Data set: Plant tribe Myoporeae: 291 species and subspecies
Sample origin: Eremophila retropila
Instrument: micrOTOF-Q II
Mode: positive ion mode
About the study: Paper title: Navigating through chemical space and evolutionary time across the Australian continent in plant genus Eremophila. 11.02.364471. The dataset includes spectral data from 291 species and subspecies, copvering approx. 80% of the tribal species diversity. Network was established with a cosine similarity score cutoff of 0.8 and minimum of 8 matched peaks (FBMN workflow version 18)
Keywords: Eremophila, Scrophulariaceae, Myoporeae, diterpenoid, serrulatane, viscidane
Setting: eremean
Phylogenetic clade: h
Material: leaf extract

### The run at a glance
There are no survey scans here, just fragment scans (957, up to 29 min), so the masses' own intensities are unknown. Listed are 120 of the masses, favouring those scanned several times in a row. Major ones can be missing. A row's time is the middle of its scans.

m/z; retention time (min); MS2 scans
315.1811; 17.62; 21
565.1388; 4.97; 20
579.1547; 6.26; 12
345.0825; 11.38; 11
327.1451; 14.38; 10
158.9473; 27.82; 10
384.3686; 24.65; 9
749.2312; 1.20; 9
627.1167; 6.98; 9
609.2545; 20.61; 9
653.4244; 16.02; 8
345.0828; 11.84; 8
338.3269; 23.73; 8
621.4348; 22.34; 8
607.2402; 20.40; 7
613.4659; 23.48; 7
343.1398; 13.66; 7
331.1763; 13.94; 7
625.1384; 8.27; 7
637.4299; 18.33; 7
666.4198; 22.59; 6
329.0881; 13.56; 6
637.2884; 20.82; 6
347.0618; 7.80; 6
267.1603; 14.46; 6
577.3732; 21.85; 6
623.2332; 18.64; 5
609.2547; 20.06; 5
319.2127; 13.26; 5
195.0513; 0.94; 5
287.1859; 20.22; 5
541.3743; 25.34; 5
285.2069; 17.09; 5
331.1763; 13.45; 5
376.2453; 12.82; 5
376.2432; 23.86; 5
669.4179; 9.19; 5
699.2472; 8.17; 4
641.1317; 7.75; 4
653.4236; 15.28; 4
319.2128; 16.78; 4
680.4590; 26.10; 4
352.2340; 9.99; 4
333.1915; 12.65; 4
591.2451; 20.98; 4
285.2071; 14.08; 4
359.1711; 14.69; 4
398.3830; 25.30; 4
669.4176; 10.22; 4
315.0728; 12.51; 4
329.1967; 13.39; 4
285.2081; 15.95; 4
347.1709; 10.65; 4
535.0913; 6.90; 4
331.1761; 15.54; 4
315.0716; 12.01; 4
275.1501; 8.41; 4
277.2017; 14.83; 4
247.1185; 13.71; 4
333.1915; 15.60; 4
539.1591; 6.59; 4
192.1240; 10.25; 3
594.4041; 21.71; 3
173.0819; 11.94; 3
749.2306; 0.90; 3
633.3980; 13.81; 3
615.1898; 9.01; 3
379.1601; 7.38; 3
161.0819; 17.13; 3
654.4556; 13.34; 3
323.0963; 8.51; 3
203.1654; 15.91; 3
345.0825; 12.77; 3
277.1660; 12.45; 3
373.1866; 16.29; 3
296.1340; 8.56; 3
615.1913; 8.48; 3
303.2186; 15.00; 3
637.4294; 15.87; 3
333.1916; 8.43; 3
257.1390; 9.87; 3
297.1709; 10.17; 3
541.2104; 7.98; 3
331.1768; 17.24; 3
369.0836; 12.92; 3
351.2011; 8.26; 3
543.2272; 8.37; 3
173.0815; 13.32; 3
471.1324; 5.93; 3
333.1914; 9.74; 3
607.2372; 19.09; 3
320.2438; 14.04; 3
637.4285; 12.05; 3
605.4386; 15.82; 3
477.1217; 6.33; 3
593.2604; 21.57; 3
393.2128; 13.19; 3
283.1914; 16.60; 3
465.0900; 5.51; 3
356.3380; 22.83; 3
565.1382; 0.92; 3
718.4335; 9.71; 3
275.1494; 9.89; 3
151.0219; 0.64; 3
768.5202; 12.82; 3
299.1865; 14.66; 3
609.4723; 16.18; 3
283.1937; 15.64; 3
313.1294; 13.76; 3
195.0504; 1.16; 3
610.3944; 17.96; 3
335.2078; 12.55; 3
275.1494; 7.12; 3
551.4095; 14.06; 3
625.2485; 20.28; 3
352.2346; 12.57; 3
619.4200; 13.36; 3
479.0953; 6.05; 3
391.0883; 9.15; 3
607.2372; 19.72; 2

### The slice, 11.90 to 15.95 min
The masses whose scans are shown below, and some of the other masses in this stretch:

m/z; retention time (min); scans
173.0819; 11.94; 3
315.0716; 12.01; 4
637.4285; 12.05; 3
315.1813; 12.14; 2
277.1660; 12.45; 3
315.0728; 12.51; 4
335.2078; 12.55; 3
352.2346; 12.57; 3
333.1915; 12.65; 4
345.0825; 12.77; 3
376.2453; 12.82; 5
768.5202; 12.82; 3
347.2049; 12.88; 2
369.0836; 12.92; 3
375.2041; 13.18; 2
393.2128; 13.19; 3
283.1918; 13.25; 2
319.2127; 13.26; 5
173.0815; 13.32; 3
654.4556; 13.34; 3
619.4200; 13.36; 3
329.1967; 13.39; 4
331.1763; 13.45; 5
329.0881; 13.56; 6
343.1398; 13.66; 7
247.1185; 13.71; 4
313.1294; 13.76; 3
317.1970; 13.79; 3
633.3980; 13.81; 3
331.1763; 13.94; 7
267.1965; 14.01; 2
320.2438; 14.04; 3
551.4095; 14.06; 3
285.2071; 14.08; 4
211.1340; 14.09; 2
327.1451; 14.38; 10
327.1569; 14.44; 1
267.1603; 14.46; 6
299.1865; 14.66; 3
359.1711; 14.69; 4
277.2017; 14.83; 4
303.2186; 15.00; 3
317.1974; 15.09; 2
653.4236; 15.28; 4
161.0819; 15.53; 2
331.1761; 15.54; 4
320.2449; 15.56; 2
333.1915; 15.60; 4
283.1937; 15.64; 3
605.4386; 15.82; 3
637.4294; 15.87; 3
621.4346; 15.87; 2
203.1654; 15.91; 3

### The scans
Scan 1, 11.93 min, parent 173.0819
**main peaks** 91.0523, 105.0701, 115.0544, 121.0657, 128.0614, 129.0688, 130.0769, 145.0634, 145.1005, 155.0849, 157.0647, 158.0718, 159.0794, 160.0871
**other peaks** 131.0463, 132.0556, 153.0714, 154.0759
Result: Ion formula probably C9H9N4+. This spectrum alone may not be enough to confirm it.

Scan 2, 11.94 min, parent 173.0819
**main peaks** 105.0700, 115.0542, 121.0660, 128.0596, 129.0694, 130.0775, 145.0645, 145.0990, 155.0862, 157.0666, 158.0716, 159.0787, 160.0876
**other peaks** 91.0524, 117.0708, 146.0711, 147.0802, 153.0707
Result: Ion formula probably C9H9N4+. This spectrum alone may not be enough to confirm it.

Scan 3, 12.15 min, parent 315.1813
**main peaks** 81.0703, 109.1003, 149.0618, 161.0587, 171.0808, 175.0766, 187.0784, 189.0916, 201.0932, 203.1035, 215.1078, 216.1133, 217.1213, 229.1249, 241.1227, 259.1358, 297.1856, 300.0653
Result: Reads as calcium adduct ion (CaC15H31O4+).

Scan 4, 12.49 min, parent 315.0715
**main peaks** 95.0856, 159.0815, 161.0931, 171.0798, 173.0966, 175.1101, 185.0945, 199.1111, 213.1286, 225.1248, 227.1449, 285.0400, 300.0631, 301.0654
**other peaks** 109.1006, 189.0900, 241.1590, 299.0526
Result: Reads as calcium adduct ion (CaC12H19O7+).

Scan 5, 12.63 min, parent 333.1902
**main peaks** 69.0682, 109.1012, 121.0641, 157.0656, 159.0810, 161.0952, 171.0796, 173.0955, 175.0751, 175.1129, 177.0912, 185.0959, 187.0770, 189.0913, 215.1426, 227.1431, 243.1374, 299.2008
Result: Reads as calcium adduct ion (CaC15H33O5+).

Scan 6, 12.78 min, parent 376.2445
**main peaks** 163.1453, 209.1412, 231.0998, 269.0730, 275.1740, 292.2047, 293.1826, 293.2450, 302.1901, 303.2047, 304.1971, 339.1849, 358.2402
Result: Ion formula probably C22H34NO4+. A better scan would help confirm this.

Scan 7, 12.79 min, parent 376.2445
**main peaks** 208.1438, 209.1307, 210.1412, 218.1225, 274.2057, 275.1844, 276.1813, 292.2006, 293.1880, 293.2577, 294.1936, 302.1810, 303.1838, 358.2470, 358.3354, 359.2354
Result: Ion formula probably C22H34NO4+. A better scan would help confirm this.

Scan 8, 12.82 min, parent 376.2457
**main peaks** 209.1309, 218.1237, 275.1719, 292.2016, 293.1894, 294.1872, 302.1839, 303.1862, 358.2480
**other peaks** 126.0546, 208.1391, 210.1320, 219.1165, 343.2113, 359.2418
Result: Ion formula probably C22H34NO4+. A better scan would help confirm this.

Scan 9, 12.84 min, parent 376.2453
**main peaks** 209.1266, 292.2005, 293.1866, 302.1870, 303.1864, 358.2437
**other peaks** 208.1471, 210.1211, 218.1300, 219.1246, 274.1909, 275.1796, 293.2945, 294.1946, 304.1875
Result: Ion formula probably C22H34NO4+. A better scan would help confirm this.

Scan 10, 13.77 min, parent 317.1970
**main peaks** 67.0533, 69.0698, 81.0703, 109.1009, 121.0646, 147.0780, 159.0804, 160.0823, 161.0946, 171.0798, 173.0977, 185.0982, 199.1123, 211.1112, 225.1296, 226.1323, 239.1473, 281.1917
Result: Reads as calcium adduct ion (CaC13H31N3O3+).

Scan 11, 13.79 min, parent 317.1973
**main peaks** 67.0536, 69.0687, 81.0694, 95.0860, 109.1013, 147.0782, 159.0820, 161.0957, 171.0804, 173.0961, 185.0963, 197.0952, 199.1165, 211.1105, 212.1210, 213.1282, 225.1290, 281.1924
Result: Reads as calcium adduct ion (CaC13H31N3O3+).

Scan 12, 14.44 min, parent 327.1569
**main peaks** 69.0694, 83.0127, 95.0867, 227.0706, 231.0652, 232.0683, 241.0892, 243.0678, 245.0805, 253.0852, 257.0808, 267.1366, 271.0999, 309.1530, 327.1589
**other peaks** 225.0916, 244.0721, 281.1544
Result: Peaks explained: 231.0652 C13H11O4+, 83.0127 C4H3O2+. The ion is C20H23O4+.

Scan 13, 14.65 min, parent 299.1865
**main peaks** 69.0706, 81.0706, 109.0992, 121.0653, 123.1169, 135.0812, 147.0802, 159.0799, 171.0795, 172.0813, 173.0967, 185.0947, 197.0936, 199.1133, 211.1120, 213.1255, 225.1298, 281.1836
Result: Reads as calcium adduct ion (CaC15H31O3+).

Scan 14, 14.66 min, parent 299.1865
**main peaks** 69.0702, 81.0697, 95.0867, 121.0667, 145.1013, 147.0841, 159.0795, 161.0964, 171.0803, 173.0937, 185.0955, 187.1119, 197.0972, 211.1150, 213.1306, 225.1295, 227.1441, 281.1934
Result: Reads as calcium adduct ion (CaC15H31O3+).

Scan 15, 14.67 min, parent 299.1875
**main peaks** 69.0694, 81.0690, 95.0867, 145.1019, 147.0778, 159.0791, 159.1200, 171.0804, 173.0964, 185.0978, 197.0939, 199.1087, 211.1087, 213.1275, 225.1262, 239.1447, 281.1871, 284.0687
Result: Reads as calcium adduct ion (CaC15H31O3+).

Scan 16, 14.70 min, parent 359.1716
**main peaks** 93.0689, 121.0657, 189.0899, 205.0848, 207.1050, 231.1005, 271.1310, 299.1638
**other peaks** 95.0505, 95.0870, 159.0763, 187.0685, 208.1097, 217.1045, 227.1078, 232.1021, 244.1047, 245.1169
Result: Likely metal adduct ion.

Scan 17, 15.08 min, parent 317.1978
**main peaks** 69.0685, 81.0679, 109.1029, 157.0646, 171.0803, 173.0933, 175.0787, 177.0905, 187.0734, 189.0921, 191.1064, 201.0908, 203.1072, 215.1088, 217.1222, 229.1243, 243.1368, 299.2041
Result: Reads as calcium adduct ion (CaC11H32N3O3Na+).

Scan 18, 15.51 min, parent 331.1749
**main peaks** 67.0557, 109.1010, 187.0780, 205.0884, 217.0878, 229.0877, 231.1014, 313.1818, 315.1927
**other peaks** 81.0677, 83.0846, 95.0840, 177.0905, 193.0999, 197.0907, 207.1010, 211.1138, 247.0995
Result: Ion formula probably C16H27O7+. This spectrum alone may not be enough to confirm it.

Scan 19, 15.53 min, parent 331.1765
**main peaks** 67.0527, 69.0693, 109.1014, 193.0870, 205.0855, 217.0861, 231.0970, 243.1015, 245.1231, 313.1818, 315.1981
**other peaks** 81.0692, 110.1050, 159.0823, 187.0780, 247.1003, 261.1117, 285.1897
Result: Likely metal adduct ion.

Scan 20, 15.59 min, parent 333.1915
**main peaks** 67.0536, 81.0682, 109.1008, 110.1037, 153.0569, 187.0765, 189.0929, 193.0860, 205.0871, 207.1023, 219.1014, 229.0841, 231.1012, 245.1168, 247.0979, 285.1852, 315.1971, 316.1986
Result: Reads as calcium adduct ion (CaC15H33O5+).

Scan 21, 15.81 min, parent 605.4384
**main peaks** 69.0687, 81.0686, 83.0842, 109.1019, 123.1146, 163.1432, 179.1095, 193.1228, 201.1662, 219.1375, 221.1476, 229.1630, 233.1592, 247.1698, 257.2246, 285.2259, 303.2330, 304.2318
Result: Ion formula probably C36H61O7+. A better scan would help confirm this.

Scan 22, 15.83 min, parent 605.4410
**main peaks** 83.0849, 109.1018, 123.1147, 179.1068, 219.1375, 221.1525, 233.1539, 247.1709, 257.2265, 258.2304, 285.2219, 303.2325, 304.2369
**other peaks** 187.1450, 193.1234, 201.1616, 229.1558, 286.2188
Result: Ion formula probably C36H61O7+. A better scan would help confirm this.

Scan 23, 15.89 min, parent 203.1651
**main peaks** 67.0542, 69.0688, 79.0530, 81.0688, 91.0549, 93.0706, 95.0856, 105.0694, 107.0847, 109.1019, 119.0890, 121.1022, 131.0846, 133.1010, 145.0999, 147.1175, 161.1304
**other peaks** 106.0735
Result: Fragments: 133.1010 C10H13+, 105.0694 C8H9+, 81.0688 C6H9+. The ion is C11H23O3+.

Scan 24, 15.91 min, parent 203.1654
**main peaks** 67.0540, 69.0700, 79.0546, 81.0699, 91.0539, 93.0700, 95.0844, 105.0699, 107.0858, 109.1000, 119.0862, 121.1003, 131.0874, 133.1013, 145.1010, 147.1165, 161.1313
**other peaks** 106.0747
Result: Peaks explained: 133.1013 C10H13+, 119.0862 C9H11+, 105.0699 C8H9+, 91.0539 C7H7+. The ion is C11H23O3+.

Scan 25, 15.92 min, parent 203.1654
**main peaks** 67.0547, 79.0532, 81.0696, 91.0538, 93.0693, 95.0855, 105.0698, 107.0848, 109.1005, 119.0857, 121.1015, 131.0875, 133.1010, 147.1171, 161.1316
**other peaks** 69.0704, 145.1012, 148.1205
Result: Peaks explained: 133.1010 C10H13+, 119.0857 C9H11+, 105.0698 C8H9+. The ion is C11H23O3+.

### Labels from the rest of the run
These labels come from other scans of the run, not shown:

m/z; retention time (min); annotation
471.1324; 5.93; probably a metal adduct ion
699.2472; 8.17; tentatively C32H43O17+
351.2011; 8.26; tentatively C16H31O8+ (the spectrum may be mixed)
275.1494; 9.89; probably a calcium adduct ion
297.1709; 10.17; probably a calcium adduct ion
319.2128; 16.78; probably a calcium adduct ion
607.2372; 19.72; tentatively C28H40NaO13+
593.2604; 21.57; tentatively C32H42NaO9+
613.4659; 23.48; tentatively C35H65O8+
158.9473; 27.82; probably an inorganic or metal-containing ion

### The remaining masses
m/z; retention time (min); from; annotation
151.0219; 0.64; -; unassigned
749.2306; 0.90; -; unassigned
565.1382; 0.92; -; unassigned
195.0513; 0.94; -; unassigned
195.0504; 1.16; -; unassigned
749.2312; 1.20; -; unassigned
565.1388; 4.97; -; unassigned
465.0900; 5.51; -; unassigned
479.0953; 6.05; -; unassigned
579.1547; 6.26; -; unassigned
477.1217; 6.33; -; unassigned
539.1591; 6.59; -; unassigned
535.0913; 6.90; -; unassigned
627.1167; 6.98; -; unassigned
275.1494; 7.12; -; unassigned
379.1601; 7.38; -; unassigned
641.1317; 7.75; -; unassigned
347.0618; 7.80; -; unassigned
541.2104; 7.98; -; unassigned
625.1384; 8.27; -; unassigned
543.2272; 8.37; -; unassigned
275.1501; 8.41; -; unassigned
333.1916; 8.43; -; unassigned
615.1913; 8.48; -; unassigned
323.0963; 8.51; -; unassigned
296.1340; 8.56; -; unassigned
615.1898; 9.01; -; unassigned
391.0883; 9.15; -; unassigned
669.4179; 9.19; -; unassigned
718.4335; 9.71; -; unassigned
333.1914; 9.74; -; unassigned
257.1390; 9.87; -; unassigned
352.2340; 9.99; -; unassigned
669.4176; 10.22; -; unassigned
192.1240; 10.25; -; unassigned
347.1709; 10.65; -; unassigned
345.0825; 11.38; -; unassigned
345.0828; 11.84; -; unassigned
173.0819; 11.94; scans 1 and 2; tentatively C9H9N4+
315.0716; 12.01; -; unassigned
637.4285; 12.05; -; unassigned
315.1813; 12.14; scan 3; probably a calcium adduct ion
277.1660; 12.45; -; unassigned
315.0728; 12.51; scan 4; probably a calcium adduct ion
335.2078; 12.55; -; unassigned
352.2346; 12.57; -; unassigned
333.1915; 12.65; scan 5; probably a calcium adduct ion
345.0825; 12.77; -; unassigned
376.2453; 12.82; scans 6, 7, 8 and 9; tentatively C22H34NO4+
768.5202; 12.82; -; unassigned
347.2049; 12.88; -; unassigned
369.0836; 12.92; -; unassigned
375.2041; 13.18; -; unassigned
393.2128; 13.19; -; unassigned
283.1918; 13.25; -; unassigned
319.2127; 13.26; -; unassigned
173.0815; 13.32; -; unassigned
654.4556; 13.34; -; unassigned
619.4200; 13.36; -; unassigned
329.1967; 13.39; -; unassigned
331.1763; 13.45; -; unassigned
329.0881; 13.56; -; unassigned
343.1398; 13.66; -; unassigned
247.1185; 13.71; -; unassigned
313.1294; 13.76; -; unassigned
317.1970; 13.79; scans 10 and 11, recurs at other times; probably a calcium adduct ion (perhaps background, or a peak's tail)
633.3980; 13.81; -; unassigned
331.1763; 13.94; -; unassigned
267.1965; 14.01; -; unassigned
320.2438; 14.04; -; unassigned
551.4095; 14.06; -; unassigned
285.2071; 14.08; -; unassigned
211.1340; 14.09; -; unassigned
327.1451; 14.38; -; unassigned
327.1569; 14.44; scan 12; C20H23O4+
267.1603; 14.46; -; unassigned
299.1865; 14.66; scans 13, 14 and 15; probably a calcium adduct ion
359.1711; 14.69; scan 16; probably a metal adduct ion
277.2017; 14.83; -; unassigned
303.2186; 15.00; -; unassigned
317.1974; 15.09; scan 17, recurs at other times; probably a calcium adduct ion (perhaps background, or a peak's tail)
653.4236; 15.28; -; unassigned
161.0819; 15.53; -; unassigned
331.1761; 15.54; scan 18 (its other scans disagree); tentatively C16H27O7+
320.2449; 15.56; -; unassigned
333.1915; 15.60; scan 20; probably a calcium adduct ion
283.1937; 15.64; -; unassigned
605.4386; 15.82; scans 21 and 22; tentatively C36H61O7+
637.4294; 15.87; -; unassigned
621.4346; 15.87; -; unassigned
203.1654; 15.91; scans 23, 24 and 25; C11H23O3+
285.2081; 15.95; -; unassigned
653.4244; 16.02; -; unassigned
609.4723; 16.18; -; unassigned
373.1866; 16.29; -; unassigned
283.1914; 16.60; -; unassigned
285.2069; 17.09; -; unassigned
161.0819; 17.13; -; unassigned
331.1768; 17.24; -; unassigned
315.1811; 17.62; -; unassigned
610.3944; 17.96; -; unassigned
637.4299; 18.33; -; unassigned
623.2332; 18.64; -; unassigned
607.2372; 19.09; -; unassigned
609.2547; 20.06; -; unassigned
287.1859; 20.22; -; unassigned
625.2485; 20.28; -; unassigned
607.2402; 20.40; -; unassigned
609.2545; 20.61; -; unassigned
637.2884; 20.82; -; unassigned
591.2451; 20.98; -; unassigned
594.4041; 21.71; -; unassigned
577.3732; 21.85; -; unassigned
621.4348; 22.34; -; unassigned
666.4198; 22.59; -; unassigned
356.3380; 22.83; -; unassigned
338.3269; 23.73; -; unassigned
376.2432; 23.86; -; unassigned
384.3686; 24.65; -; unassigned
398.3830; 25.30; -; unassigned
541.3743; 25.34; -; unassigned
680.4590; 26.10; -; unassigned